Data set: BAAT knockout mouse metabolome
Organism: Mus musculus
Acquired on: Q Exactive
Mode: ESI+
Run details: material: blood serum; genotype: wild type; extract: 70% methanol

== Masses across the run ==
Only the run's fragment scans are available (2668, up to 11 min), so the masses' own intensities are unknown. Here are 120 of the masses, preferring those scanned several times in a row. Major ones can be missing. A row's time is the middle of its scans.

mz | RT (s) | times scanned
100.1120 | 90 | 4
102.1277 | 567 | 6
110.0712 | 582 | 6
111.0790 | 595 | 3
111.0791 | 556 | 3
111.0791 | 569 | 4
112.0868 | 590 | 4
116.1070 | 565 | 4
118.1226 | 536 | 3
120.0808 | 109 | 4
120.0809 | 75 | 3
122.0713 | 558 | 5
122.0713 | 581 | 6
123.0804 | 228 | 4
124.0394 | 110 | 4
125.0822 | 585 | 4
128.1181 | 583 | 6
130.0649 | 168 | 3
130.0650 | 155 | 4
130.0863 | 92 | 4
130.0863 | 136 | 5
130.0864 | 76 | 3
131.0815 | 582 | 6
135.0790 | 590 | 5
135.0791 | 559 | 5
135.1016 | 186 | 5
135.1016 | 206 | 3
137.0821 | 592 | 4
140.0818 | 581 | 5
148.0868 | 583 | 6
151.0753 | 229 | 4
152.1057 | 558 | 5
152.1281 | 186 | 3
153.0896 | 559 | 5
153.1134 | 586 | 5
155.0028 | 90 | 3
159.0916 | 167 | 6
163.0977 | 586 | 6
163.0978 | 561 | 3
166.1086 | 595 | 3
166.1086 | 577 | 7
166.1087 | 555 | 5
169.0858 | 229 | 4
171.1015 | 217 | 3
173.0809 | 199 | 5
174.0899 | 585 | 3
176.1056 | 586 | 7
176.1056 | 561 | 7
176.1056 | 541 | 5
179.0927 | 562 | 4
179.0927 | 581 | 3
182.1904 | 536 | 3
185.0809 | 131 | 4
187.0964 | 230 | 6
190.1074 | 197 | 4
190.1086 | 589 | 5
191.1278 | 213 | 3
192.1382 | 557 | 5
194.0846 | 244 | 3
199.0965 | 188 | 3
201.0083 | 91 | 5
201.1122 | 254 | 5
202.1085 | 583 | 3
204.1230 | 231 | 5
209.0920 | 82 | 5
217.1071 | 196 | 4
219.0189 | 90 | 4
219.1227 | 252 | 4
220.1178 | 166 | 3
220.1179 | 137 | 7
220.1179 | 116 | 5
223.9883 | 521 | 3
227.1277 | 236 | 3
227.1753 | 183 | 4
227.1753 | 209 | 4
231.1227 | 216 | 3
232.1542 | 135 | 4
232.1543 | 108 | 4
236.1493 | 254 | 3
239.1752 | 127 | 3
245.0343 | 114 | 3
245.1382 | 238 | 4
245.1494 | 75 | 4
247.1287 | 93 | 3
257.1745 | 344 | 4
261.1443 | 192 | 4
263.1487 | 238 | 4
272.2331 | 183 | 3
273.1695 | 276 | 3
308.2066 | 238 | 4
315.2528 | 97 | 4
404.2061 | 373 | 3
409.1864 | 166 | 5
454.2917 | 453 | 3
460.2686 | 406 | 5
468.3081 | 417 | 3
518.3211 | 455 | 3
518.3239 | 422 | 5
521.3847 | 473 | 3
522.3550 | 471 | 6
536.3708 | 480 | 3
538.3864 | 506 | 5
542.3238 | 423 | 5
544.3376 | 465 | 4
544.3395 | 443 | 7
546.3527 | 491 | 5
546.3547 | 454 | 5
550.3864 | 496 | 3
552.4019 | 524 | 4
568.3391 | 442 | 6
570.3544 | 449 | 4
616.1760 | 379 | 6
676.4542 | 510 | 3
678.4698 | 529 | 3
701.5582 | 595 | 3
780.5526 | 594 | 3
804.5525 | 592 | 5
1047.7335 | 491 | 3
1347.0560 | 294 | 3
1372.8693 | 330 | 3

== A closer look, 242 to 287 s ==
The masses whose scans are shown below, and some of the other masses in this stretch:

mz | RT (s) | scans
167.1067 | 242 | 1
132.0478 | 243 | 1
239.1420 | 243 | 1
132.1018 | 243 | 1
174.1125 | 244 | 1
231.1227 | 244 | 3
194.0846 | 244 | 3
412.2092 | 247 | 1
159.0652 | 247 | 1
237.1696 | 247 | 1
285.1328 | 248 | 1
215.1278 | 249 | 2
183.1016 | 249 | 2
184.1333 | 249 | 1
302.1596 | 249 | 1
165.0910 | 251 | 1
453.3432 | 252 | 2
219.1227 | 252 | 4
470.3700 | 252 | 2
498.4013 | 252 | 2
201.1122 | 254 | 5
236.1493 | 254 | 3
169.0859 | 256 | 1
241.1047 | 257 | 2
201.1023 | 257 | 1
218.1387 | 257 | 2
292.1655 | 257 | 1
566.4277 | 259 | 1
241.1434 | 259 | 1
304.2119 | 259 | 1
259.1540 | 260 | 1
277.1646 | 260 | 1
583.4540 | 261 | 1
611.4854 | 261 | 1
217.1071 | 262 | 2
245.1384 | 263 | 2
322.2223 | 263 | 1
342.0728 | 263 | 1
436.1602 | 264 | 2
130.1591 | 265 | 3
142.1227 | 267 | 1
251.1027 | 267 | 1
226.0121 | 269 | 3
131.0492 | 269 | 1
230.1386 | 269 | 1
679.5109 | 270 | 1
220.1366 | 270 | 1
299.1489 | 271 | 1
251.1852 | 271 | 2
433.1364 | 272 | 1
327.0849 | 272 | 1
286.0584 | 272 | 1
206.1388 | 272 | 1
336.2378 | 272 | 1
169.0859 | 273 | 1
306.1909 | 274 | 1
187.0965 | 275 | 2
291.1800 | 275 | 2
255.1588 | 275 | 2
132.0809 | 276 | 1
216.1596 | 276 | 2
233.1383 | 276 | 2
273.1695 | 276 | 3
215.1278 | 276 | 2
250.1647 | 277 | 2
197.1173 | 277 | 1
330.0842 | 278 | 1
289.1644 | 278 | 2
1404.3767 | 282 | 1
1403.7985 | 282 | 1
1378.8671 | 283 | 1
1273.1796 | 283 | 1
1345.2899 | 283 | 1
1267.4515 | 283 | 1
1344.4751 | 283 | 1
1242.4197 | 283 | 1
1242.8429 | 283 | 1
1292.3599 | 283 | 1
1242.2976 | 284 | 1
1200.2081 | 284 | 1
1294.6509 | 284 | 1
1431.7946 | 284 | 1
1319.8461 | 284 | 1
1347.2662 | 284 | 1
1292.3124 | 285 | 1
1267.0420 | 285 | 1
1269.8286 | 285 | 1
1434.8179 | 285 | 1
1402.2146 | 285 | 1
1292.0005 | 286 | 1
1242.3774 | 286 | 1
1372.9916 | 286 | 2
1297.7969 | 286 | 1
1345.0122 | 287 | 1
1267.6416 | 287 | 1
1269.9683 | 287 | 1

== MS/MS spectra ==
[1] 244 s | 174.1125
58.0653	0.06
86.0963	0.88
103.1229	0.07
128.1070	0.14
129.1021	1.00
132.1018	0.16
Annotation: C8H16NO3+; most likely C8H15NO3 as [M+H]+. No structure assigned. Estimated probability 1.00. Likely class: Carboxylic acids and derivatives.
Peaks:
m/z 58.0653 C3H8N+
m/z 86.0963 C5H12N+ loss of C3H4O3
m/z 128.1070 C7H14NO+ loss of CH2O2
m/z 132.1018 C6H14NO2+ loss of C2H2O
Chance of each structure for C8H15NO3 [M+H]+:
N-acetyl-l-leucine, CC(=O)NC(CC(C)C)C(=O)O 0.46
N-Acetyl-allo-isoleucine, CCC(C)C(NC(C)=O)C(=O)O 0.09
N-acetyl-d-norleucine, CCCCC(NC(C)=O)C(=O)O 0.05
not listed 0.40

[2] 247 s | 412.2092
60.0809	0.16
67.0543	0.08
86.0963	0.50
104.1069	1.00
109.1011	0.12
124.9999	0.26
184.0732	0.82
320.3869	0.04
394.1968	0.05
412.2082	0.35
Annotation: Tentatively the lipid LPC 9:1;O (C17H34NO8P, [M+H]+). Estimated probability 0.76.
Peaks:
m/z 60.0809 C3H10N+
m/z 67.0543 C5H7+
m/z 86.0963 C5H12N+
m/z 104.1069 C5H14NO+
m/z 109.1011 C8H13+
m/z 124.9999 C2H6O4P+
m/z 184.0732 C5H15NO4P+
m/z 412.2082 C17H35NO8P+ precursor

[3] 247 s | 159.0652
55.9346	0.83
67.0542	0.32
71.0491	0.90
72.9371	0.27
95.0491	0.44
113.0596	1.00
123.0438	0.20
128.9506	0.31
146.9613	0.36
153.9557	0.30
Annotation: C7H11O4+; most likely C7H10O4 as [M+H]+. No structure assigned. Estimated probability 0.83.
Peaks:
m/z 67.0542 C5H7+ loss of C2H4O4
m/z 71.0491 C4H7O+ loss of C3H4O3
m/z 95.0491 C6H7O+ loss of CH2O2 + H2O
m/z 113.0596 C6H9O2+ loss of CH2O2
m/z 123.0438 C7H7O2+ loss of 2 H2O

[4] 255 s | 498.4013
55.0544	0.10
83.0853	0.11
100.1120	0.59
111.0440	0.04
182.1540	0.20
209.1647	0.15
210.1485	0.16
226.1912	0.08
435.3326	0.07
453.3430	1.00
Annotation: Losses from the precursor: C2H7N to 453.3430. By mass alone: 100.1120 C6H14N+, 83.0853 C6H11+, 55.0544 C4H7+.

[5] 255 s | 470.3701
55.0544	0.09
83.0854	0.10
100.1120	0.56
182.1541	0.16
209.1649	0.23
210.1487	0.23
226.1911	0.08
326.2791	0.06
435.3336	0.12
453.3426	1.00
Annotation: Tentatively O=C1CCCCC(=O)NCCCCCCNC(=O)CCCCC(=O)NCCCCCCN1 (C24H44N4O4, [M+NH4]+). Estimated probability 0.66. Likely class: Lactams.
Peaks:
m/z 55.0544 C4H7+
m/z 83.0854 C6H11+
m/z 100.1120 C6H14N+
m/z 182.1541 C11H20NO+
m/z 209.1649 C12H21N2O+
m/z 210.1487 C12H20NO2+
m/z 226.1911 C12H24N3O+
m/z 326.2791 C18H36N3O2+
m/z 435.3336 C24H43N4O3+ loss of H2O + NH3
m/z 453.3426 C24H45N4O4+ loss of NH3
Chance of each structure for C24H44N4O4 [M+NH4]+:
O=C1CCCCC(=O)NCCCCCCNC(=O)CCCCC(=O)NCCCCCCN1 0.66
not listed 0.34

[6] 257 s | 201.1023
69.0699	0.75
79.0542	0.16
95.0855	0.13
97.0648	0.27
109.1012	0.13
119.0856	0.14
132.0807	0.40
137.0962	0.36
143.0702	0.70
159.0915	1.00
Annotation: Ion formula C12H13N2O+; adduct and structure open. A better scan would help confirm this. Estimated probability 0.97.
Peaks:
m/z 69.0699 C5H9+
m/z 79.0542 C6H7+
m/z 97.0648 C6H9O+
m/z 119.0856 C9H11+ loss of C3H2N2O
m/z 132.0807 C9H10N+ loss of C3H3NO
m/z 159.0915 C10H11N2+ loss of C2H2O

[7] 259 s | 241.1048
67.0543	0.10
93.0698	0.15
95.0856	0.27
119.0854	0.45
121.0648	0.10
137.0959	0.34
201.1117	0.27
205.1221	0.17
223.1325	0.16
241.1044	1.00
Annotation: C10H18NaO5+; most likely C10H18O5 as [M+Na]+. No structure assigned. This ion alone may not settle the call. Estimated probability 0.76.
Peaks:
m/z 67.0543 C5H7+
m/z 93.0698 C7H9+
m/z 95.0856 C7H11+
m/z 119.0854 C9H11+
m/z 121.0648 C8H9O+
m/z 137.0959 C9H13O+
m/z 201.1117 C10H17O4+ loss of HNaO
m/z 241.1044 C10H18NaO5+ precursor

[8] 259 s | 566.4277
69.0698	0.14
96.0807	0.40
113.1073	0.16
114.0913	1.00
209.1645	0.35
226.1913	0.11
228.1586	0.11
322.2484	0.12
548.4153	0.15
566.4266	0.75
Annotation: Best ion formula, uncertain: C30H56N5O5+. Estimated probability 0.59. Likely class: Lactams.
Peaks:
m/z 69.0698 C5H9+
m/z 96.0807 C6H10N+
m/z 113.1073 C6H13N2+
m/z 114.0913 C6H12NO+
m/z 209.1645 C12H21N2O+
m/z 226.1913 C12H24N3O+
m/z 228.1586 C12H22NO3+
m/z 322.2484 C18H32N3O2+
m/z 548.4153 C30H54N5O4+ loss of H2O
m/z 566.4266 C30H56N5O5+ precursor
Chance of each structure for C30H55N5O5 [M+H]+:
O=C1CCCCCNC(=O)CCCCCNC(=O)CCCCCNC(=O)CCCCCNC(=O)CCCCCN1 0.48
not listed 0.52

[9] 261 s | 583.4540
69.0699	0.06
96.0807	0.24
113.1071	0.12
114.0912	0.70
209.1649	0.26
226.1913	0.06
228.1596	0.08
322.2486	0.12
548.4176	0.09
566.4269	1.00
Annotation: C30H59N6O5+; most likely C30H55N5O5 as [M+NH4]+. No structure assigned. Estimated probability 0.71.
Peaks:
m/z 69.0699 C5H9+
m/z 96.0807 C6H10N+
m/z 113.1071 C6H13N2+
m/z 114.0912 C6H12NO+
m/z 209.1649 C12H21N2O+
m/z 226.1913 C12H24N3O+
m/z 228.1596 C12H22NO3+
m/z 322.2486 C18H32N3O2+
m/z 548.4176 C30H54N5O4+ loss of H2O + NH3
m/z 566.4269 C30H56N5O5+ loss of NH3
Chance of each structure for C30H55N5O5 [M+NH4]+:
O=C1CCCCCNC(=O)CCCCCNC(=O)CCCCCNC(=O)CCCCCNC(=O)CCCCCN1 0.49
not listed 0.51

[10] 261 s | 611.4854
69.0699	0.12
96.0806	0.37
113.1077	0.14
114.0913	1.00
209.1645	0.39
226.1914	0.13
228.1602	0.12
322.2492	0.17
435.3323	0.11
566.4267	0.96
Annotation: Losses from the precursor: C2H7N to 566.4267. By mass alone: 114.0913 C6H12NO+, 113.1077 C6H13N2+, 96.0806 C6H10N+, 69.0699 C5H9+.

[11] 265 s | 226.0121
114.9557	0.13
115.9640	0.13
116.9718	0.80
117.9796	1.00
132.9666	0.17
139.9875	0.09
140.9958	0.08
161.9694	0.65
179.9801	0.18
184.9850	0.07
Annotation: Likely inorganic or metal-containing ion. Estimated probability 0.80.

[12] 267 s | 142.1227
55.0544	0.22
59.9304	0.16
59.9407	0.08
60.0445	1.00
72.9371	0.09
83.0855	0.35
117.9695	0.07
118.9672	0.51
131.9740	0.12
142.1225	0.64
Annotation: C8H16NO+; most likely C8H15NO as [M+H]+. No structure assigned. Estimated probability 0.84.
Peaks:
m/z 55.0544 C4H7+ loss of C4H9NO
m/z 60.0445 C2H6NO+ loss of C6H10
m/z 83.0855 C6H11+ loss of C2H5NO
m/z 142.1225 C8H16NO+ precursor
Chance of each structure for C8H15NO [M+H]+:
N-Cyclohexylacetamide, CC(=O)NC1CCCCC1 0.49
not listed 0.51

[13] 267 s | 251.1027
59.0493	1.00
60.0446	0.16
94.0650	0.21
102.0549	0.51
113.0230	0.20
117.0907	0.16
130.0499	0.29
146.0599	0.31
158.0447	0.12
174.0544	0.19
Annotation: C12H15N2O4+; most likely C12H14N2O4 as [M+H]+. No structure assigned. Estimated probability 0.84.
Peaks:
m/z 59.0493 C3H7O+
m/z 60.0446 C2H6NO+
m/z 94.0650 C6H8N+
m/z 102.0549 C4H8NO2+
m/z 113.0230 C5H5O3+
m/z 130.0499 C5H8NO3+
m/z 146.0599 C9H8NO+
m/z 158.0447 C6H8NO4+ loss of C6H7N
m/z 174.0544 C10H8NO2+ loss of C2H7NO2
Chance of each structure for C12H14N2O4 [M+H]+:
methyl 4-(2-aminophenyl)-2-formamido-4-oxobutanoate, COC(=O)C(CC(=O)c1ccccc1N)NC=O 0.49
2-acetamido-4-(2-aminophenyl)-4-oxobutanoic acid, CC(=O)NC(CC(=O)c1ccccc1N)C(=O)O 0.04
not listed 0.47

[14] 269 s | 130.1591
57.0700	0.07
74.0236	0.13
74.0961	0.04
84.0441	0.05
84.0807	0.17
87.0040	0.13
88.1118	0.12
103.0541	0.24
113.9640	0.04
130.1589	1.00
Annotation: Best ion formula, uncertain: C8H20N+.

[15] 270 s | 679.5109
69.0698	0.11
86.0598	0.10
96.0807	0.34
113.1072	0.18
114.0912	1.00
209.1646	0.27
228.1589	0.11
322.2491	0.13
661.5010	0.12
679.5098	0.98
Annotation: Likely O=C1CCCCCNC(=O)CCCCCNC(=O)CCCCCNC(=O)CCCCCNC(=O)CCCCCNC(=O)CCCCCN1 (C36H66N6O6, [M+H]+). Estimated probability 0.74. Likely class: Lactams.
Peaks:
m/z 69.0698 C5H9+
m/z 86.0598 C4H8NO+
m/z 96.0807 C6H10N+
m/z 113.1072 C6H13N2+
m/z 114.0912 C6H12NO+
m/z 209.1646 C12H21N2O+
m/z 228.1589 C12H22NO3+
m/z 322.2491 C18H32N3O2+
m/z 661.5010 C36H65N6O5+ loss of H2O
m/z 679.5098 C36H67N6O6+ precursor
Chance of each structure for C36H66N6O6 [M+H]+:
O=C1CCCCCNC(=O)CCCCCNC(=O)CCCCCNC(=O)CCCCCNC(=O)CCCCCNC(=O)CCCCCN1 0.74
not listed 0.26

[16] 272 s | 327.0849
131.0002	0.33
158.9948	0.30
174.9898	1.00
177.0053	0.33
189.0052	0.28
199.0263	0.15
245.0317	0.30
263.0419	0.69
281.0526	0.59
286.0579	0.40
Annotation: Likely nickel adduct ion: NiC13H21N2O4+. Estimated probability 0.56.

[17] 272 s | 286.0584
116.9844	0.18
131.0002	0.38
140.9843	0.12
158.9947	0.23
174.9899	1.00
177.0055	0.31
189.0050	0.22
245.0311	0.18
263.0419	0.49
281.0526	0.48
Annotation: Likely nickel adduct ion: NiC11H18NO4+. Estimated probability 0.62.

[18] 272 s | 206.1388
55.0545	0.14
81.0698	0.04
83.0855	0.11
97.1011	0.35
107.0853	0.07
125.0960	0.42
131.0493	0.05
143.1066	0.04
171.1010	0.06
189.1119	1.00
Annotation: Likely Azelaic acid, O=C(O)CCCCCCCC(=O)O (C9H16O4, [M+NH4]+). Estimated probability 0.88. Likely class: Fatty Acyls.
Peaks:
m/z 55.0545 C4H7+
m/z 83.0855 C6H11+
m/z 97.1011 C7H13+
m/z 107.0853 C8H11+
m/z 125.0960 C8H13O+
m/z 171.1010 C9H15O3+ loss of H2O + NH3
m/z 189.1119 C9H17O4+ loss of NH3
Chance of each structure for C9H16O4 [M+NH4]+:
Azelaic acid, O=C(O)CCCCCCCC(=O)O 0.88
not listed 0.12

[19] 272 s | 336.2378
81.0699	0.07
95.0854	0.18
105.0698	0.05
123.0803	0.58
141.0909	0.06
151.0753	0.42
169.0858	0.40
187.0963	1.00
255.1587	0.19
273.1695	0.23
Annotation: C16H34NO6+; most likely C16H30O6 as [M+NH4]+. No structure assigned. Estimated probability 0.86.
Peaks:
m/z 81.0699 C6H9+
m/z 95.0854 C7H11+
m/z 105.0698 C8H9+
m/z 123.0803 C8H11O+
m/z 141.0909 C8H13O2+
m/z 151.0753 C9H11O2+
m/z 169.0858 C9H13O3+
m/z 255.1587 C14H23O4+
m/z 273.1695 C14H25O5+

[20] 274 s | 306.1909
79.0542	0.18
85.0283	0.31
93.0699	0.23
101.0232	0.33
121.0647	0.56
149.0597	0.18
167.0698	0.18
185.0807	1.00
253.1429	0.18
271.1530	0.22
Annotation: C14H28NO6+; most likely C14H24O6 as [M+NH4]+. No structure assigned. Estimated probability 0.94.
Peaks:
m/z 79.0542 C6H7+
m/z 85.0283 C4H5O2+
m/z 93.0699 C7H9+
m/z 101.0232 C4H5O3+
m/z 121.0647 C8H9O+
m/z 149.0597 C9H9O2+
m/z 167.0698 C9H11O3+
m/z 253.1429 C14H21O4+ loss of 2 H2O + NH3
m/z 271.1530 C14H23O5+ loss of H2O + NH3

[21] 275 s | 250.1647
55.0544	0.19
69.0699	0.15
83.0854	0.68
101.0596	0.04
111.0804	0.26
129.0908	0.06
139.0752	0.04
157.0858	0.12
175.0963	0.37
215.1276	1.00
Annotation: Tentatively 8-(3-hydroxypropoxy)-8-oxooctanoic acid, O=C(O)CCCCCCC(=O)OCCCO (C11H20O5, [M+NH4]+). Estimated probability 0.53.
Peaks:
m/z 55.0544 C4H7+
m/z 69.0699 C5H9+
m/z 83.0854 C6H11+
m/z 101.0596 C5H9O2+
m/z 111.0804 C7H11O+
m/z 129.0908 C7H13O2+
m/z 157.0858 C8H13O3+
m/z 175.0963 C8H15O4+ loss of C3H9NO
m/z 215.1276 C11H19O4+ loss of H2O + NH3
Chance of each structure for C11H20O5 [M+NH4]+:
8-(3-hydroxypropoxy)-8-oxooctanoic acid, O=C(O)CCCCCCC(=O)OCCCO 0.53
CC(O)COC(=O)CCCCCCC(=O)O (in silico) 0.07
not listed 0.40

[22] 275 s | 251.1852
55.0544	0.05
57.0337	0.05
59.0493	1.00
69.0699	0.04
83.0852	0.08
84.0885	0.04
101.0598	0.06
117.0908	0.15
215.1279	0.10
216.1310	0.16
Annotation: Tentatively Tetrapropylene glycol, CC(O)COC(C)COC(C)COC(C)CO (C12H26O5, [M+H]+). Estimated probability 0.59. Likely class: Organooxygen compounds.
Peaks:
m/z 55.0544 C4H7+
m/z 57.0337 C3H5O+
m/z 59.0493 C3H7O+
m/z 69.0699 C5H9+
m/z 83.0852 C6H11+
m/z 101.0598 C5H9O2+
m/z 117.0908 C6H13O2+
Chance of each structure for C12H26O5 [M+H]+:
Tetrapropylene glycol, CC(O)COC(C)COC(C)COC(C)CO 0.59
3-[3-[3-(3-hydroxypropoxy)propoxy]propoxy]propan-1-ol, OCCCOCCCOCCCOCCCO 0.07
CC(O)COCC(C)OC(C)COCC(C)O 0.06
not listed 0.28

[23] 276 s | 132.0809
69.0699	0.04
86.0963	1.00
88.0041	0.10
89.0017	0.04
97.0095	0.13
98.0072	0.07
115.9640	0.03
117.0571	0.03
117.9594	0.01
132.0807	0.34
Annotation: Best ion formula, uncertain: C9H10N+. May be an in-source fragment. Some main peaks are unassigned, so the spectrum may be mixed.

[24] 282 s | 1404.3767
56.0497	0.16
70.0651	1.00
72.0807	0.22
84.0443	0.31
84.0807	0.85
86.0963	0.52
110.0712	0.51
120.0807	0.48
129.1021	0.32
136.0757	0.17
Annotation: By mass alone: 136.0757 C8H10NO+, 129.1021 C6H13N2O+, 110.0712 C5H8N3+, 86.0963 C5H12N+, 84.0807 C5H10N+, 84.0443 C4H6NO+, 72.0807 C4H10N+, 70.0651 C4H8N+, 56.0497 C3H6N+. Possible markers: 136.0757 (tyrosine immonium), 110.0712 (histidine immonium), 86.0963 (leucine or isoleucine immonium).

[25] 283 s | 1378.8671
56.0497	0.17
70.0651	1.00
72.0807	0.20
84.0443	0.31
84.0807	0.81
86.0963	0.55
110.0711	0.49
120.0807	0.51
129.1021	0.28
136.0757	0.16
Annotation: By mass alone: 136.0757 C8H10NO+, 129.1021 C6H13N2O+, 110.0711 C5H8N3+, 86.0963 C5H12N+, 84.0807 C5H10N+, 84.0443 C4H6NO+, 72.0807 C4H10N+, 70.0651 C4H8N+, 56.0497 C3H6N+. Possible markers: 136.0757 (tyrosine immonium), 110.0711 (histidine immonium), 86.0963 (leucine or isoleucine immonium).

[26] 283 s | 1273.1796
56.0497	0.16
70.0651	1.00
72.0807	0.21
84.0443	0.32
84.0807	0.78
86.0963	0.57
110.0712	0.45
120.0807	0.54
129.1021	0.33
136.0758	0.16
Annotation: By mass alone: 136.0758 C8H10NO+, 129.1021 C6H13N2O+, 110.0712 C5H8N3+, 86.0963 C5H12N+, 84.0807 C5H10N+, 84.0443 C4H6NO+, 72.0807 C4H10N+, 70.0651 C4H8N+, 56.0497 C3H6N+. Possible markers: 136.0758 (tyrosine immonium), 110.0712 (histidine immonium), 86.0963 (leucine or isoleucine immonium).

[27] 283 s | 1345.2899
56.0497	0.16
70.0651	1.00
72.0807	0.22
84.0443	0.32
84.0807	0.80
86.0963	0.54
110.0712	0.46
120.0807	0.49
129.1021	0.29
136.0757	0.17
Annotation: By mass alone: 136.0757 C8H10NO+, 129.1021 C6H13N2O+, 110.0712 C5H8N3+, 86.0963 C5H12N+, 84.0807 C5H10N+, 84.0443 C4H6NO+, 72.0807 C4H10N+, 70.0651 C4H8N+, 56.0497 C3H6N+. Possible markers: 136.0757 (tyrosine immonium), 110.0712 (histidine immonium), 86.0963 (leucine or isoleucine immonium).

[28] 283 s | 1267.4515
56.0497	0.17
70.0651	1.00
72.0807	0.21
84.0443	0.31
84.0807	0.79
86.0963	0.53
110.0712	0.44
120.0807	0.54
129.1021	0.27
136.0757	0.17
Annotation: By mass alone: 136.0757 C8H10NO+, 129.1021 C6H13N2O+, 110.0712 C5H8N3+, 86.0963 C5H12N+, 84.0807 C5H10N+, 84.0443 C4H6NO+, 72.0807 C4H10N+, 70.0651 C4H8N+, 56.0497 C3H6N+. Possible markers: 136.0757 (tyrosine immonium), 110.0712 (histidine immonium), 86.0963 (leucine or isoleucine immonium).

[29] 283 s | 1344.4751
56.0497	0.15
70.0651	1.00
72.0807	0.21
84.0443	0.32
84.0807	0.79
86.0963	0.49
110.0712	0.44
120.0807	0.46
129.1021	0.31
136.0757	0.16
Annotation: By mass alone: 136.0757 C8H10NO+, 129.1021 C6H13N2O+, 110.0712 C5H8N3+, 86.0963 C5H12N+, 84.0807 C5H10N+, 84.0443 C4H6NO+, 72.0807 C4H10N+, 70.0651 C4H8N+, 56.0497 C3H6N+. Possible markers: 136.0757 (tyrosine immonium), 110.0712 (histidine immonium), 86.0963 (leucine or isoleucine immonium).

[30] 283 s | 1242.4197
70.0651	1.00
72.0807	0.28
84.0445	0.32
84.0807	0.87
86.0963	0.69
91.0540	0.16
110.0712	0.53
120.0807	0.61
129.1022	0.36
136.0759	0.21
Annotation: By mass alone: 136.0759 C8H10NO+, 129.1022 C6H13N2O+, 110.0712 C5H8N3+, 91.0540 C7H7+, 86.0963 C5H12N+, 84.0807 C5H10N+, 84.0445 C4H6NO+, 72.0807 C4H10N+, 70.0651 C4H8N+. Possible markers: 136.0759 (tyrosine immonium), 110.0712 (histidine immonium), 91.0540 (benzyl or tropylium).

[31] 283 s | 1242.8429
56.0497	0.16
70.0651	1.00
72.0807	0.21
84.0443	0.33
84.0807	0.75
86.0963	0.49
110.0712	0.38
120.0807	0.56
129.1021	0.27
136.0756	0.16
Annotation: By mass alone: 136.0756 C8H10NO+, 129.1021 C6H13N2O+, 110.0712 C5H8N3+, 86.0963 C5H12N+, 84.0807 C5H10N+, 84.0443 C4H6NO+, 72.0807 C4H10N+, 70.0651 C4H8N+, 56.0497 C3H6N+. Possible markers: 136.0756 (tyrosine immonium), 110.0712 (histidine immonium), 86.0963 (leucine or isoleucine immonium).

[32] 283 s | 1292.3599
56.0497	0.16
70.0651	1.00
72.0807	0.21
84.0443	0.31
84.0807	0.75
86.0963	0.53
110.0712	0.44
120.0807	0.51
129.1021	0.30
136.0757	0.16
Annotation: By mass alone: 136.0757 C8H10NO+, 129.1021 C6H13N2O+, 110.0712 C5H8N3+, 86.0963 C5H12N+, 84.0807 C5H10N+, 84.0443 C4H6NO+, 72.0807 C4H10N+, 70.0651 C4H8N+, 56.0497 C3H6N+. Possible markers: 136.0757 (tyrosine immonium), 110.0712 (histidine immonium), 86.0963 (leucine or isoleucine immonium).

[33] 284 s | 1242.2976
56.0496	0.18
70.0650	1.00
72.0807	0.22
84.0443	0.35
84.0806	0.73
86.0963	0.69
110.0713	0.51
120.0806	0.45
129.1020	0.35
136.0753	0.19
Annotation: By mass alone: 136.0753 C8H10NO+, 129.1020 C6H13N2O+, 110.0713 C5H8N3+, 86.0963 C5H12N+, 84.0806 C5H10N+, 84.0443 C4H6NO+, 72.0807 C4H10N+, 70.0650 C4H8N+, 56.0496 C3H6N+. Possible markers: 136.0753 (tyrosine immonium), 110.0713 (histidine immonium), 86.0963 (leucine or isoleucine immonium).

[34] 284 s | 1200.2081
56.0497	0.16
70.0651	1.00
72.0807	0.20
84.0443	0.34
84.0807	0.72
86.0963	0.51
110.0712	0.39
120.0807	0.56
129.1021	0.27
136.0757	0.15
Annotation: By mass alone: 136.0757 C8H10NO+, 129.1021 C6H13N2O+, 110.0712 C5H8N3+, 86.0963 C5H12N+, 84.0807 C5H10N+, 84.0443 C4H6NO+, 72.0807 C4H10N+, 70.0651 C4H8N+, 56.0497 C3H6N+. Possible markers: 136.0757 (tyrosine immonium), 110.0712 (histidine immonium), 86.0963 (leucine or isoleucine immonium).

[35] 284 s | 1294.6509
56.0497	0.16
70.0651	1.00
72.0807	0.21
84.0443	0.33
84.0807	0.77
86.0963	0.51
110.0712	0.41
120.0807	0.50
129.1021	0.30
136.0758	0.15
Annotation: By mass alone: 136.0758 C8H10NO+, 129.1021 C6H13N2O+, 110.0712 C5H8N3+, 86.0963 C5H12N+, 84.0807 C5H10N+, 84.0443 C4H6NO+, 72.0807 C4H10N+, 70.0651 C4H8N+, 56.0497 C3H6N+. Possible markers: 136.0758 (tyrosine immonium), 110.0712 (histidine immonium), 86.0963 (leucine or isoleucine immonium).

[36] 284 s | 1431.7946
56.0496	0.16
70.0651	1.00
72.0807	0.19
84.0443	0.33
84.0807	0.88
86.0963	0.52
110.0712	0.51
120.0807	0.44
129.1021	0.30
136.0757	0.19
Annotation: By mass alone: 136.0757 C8H10NO+, 129.1021 C6H13N2O+, 110.0712 C5H8N3+, 86.0963 C5H12N+, 84.0807 C5H10N+, 84.0443 C4H6NO+, 72.0807 C4H10N+, 70.0651 C4H8N+, 56.0496 C3H6N+. Possible markers: 136.0757 (tyrosine immonium), 110.0712 (histidine immonium), 86.0963 (leucine or isoleucine immonium).

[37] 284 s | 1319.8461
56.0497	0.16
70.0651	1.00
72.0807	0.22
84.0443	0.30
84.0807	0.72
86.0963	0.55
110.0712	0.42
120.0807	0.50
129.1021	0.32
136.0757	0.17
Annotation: By mass alone: 136.0757 C8H10NO+, 129.1021 C6H13N2O+, 110.0712 C5H8N3+, 86.0963 C5H12N+, 84.0807 C5H10N+, 84.0443 C4H6NO+, 72.0807 C4H10N+, 70.0651 C4H8N+, 56.0497 C3H6N+. Possible markers: 136.0757 (tyrosine immonium), 110.0712 (histidine immonium), 86.0963 (leucine or isoleucine immonium).

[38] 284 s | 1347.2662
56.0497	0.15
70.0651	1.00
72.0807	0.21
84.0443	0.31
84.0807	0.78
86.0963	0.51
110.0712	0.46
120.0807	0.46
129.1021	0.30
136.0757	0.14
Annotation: By mass alone: 136.0757 C8H10NO+, 129.1021 C6H13N2O+, 110.0712 C5H8N3+, 86.0963 C5H12N+, 84.0807 C5H10N+, 84.0443 C4H6NO+, 72.0807 C4H10N+, 70.0651 C4H8N+, 56.0497 C3H6N+. Possible markers: 110.0712 (histidine immonium), 86.0963 (leucine or isoleucine immonium), 84.0807 (lysine or pipecolate immonium).

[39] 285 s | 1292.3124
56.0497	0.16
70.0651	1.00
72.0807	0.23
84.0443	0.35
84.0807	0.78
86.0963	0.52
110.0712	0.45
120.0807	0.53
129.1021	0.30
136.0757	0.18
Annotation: By mass alone: 136.0757 C8H10NO+, 129.1021 C6H13N2O+, 110.0712 C5H8N3+, 86.0963 C5H12N+, 84.0807 C5H10N+, 84.0443 C4H6NO+, 72.0807 C4H10N+, 70.0651 C4H8N+, 56.0497 C3H6N+. Possible markers: 136.0757 (tyrosine immonium), 110.0712 (histidine immonium), 86.0963 (leucine or isoleucine immonium).

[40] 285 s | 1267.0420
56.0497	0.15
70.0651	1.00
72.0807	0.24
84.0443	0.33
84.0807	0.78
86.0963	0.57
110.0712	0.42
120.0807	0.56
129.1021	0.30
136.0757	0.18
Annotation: By mass alone: 136.0757 C8H10NO+, 129.1021 C6H13N2O+, 110.0712 C5H8N3+, 86.0963 C5H12N+, 84.0807 C5H10N+, 84.0443 C4H6NO+, 72.0807 C4H10N+, 70.0651 C4H8N+, 56.0497 C3H6N+. Possible markers: 136.0757 (tyrosine immonium), 110.0712 (histidine immonium), 86.0963 (leucine or isoleucine immonium).

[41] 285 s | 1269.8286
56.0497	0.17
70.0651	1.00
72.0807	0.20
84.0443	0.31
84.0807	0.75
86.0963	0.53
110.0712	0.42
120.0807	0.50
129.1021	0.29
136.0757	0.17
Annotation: By mass alone: 136.0757 C8H10NO+, 129.1021 C6H13N2O+, 110.0712 C5H8N3+, 86.0963 C5H12N+, 84.0807 C5H10N+, 84.0443 C4H6NO+, 72.0807 C4H10N+, 70.0651 C4H8N+, 56.0497 C3H6N+. Possible markers: 136.0757 (tyrosine immonium), 110.0712 (histidine immonium), 86.0963 (leucine or isoleucine immonium).

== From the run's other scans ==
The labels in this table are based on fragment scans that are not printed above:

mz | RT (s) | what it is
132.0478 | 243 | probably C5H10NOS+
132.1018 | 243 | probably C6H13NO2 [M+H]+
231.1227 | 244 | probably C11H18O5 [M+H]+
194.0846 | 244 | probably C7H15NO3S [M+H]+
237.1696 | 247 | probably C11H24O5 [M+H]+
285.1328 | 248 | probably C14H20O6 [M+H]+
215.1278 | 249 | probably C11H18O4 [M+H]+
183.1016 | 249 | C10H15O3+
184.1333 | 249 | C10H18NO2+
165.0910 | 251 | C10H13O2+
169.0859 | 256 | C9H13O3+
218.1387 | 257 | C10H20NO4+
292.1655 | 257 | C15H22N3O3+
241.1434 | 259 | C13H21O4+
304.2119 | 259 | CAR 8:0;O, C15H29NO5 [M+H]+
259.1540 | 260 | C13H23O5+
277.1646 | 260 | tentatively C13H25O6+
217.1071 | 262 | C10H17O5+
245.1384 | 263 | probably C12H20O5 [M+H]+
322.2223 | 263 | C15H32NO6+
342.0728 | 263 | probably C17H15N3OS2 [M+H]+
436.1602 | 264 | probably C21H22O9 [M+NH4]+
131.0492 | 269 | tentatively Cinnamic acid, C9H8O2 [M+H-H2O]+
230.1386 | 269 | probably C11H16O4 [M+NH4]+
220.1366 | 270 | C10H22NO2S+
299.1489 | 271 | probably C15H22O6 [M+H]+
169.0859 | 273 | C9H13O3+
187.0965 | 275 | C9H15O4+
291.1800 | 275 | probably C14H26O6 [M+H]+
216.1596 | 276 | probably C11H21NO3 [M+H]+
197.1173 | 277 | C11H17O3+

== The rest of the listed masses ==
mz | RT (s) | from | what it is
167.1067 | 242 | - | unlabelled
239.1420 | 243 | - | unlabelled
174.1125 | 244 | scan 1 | probably C8H15NO3 [M+H]+
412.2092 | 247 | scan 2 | tentatively LPC 9:1;O, C17H34NO8P [M+H]+
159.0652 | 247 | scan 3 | probably C7H10O4 [M+H]+
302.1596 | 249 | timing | probably [M+NH4]+ of the molecule that gives 285.1328 (C14H20O6)
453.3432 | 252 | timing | probably [M+H]+ of the molecule that gives 470.3700 (tentatively O=C1CCCCC(=O)NCCCCCCNC(=O)CCCCC(=O)NCCCCCCN1), usually a lab contaminant
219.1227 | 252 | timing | probably [M+H]+ of the molecule that gives 241.1047 (C10H18O5)
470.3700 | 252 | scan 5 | tentatively O=C1CCCCC(=O)NCCCCCCNC(=O)CCCCC(=O)NCCCCCCN1, C24H44N4O4 [M+NH4]+, usually a lab contaminant
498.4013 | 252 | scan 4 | unlabelled
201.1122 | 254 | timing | probably [M+H-H2O]+ of the molecule that gives 241.1047 (C10H18O5)
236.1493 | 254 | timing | probably [M+NH4]+ of the molecule that gives 241.1047 (C10H18O5)
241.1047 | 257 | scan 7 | probably C10H18O5 [M+Na]+
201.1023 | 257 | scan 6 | probably C12H13N2O+
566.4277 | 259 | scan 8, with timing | probably [M+H]+ of the molecule that gives 583.4540 (C30H55N5O5)
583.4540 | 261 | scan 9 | probably C30H55N5O5 [M+NH4]+
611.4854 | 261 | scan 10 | unlabelled
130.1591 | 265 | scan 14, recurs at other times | tentatively C8H20N+ (perhaps background, or a peak's tail)
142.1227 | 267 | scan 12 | probably C8H15NO [M+H]+
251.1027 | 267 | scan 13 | probably C12H14N2O4 [M+H]+
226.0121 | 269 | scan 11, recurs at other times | probably an inorganic or metal-containing ion (perhaps background, or a peak's tail)
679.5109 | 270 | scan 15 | likely O=C1CCCCCNC(=O)CCCCCNC(=O)CCCCCNC(=O)CCCCCNC(=O)CCCCCNC(=O)CCCCCN1, C36H66N6O6 [M+H]+, usually a lab contaminant
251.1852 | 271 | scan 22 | tentatively Tetrapropylene glycol, C12H26O5 [M+H]+, usually a lab contaminant
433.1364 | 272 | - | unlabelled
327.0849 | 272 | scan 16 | probably a nickel adduct ion
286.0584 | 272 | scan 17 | probably a nickel adduct ion
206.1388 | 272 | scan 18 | likely Azelaic acid, C9H16O4 [M+NH4]+
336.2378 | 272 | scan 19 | probably C16H30O6 [M+NH4]+
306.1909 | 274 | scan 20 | probably C14H24O6 [M+NH4]+
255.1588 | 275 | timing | probably [M+H-2H2O]+ of the molecule that gives 291.1800 (C14H26O6)
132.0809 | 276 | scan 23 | tentatively C9H10N+ (the spectrum may be mixed)
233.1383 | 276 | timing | probably [M+H]+ of the molecule that gives 250.1647 (tentatively 8-(3-hydroxypropoxy)-8-oxooctanoic acid)
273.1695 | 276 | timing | probably [M+H-H2O]+ of the molecule that gives 291.1800 (C14H26O6)
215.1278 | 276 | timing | probably [M+H-H2O]+ of the molecule that gives 250.1647 (tentatively 8-(3-hydroxypropoxy)-8-oxooctanoic acid)
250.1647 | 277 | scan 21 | tentatively 8-(3-hydroxypropoxy)-8-oxooctanoic acid, C11H20O5 [M+NH4]+
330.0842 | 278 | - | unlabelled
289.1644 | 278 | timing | probably [M+H]+ of the molecule that gives 306.1909 (C14H24O6)
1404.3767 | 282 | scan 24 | unlabelled
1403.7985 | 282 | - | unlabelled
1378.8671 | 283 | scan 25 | unlabelled
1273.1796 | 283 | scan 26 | unlabelled
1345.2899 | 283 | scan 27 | unlabelled
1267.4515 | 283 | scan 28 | unlabelled
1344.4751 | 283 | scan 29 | unlabelled
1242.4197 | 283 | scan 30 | unlabelled
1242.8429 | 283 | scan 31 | unlabelled
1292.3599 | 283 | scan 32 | unlabelled
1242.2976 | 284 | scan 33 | unlabelled
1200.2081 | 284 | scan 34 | unlabelled
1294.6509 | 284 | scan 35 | unlabelled
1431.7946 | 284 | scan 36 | unlabelled
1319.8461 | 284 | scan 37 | unlabelled
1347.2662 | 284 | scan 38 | unlabelled
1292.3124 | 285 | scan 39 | unlabelled
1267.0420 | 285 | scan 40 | unlabelled
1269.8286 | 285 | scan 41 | unlabelled
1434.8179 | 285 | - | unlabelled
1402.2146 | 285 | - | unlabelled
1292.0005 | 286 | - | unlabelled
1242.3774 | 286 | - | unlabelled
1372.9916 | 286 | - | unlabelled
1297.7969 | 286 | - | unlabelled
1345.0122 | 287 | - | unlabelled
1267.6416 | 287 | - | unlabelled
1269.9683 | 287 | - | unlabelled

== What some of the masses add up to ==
- At 248 s, 2 masses probably come from one molecule, C14H20O6: 285.1328 [M+H]+ and 302.1596 [M+NH4]+.
- At 252 s, 2 masses probably come from one molecule, tentatively O=C1CCCCC(=O)NCCCCCCNC(=O)CCCCC(=O)NCCCCCCN1 (C24H44N4O4), usually a lab contaminant: 470.3700 [M+NH4]+ and 453.3432 [M+H]+.
- At 257 s, 4 masses probably come from one molecule, C10H18O5: 241.1047 [M+Na]+, 219.1227 [M+H]+, 236.1493 [M+NH4]+ and 201.1122 [M+H-H2O]+.
- At 261 s, 2 masses probably come from one molecule, C30H55N5O5: 583.4540 [M+NH4]+ and 566.4277 [M+H]+.
- At 274 s, 2 masses probably come from one molecule, C14H24O6: 306.1909 [M+NH4]+ and 289.1644 [M+H]+.
- At 275 s, 3 masses probably come from one molecule, C14H26O6: 291.1800 [M+H]+, 273.1695 [M+H-H2O]+ and 255.1588 [M+H-2H2O]+.
- At 277 s, 3 masses probably come from one molecule, tentatively 8-(3-hydroxypropoxy)-8-oxooctanoic acid (C11H20O5): 250.1647 [M+NH4]+, 233.1383 [M+H]+ and 215.1278 [M+H-H2O]+.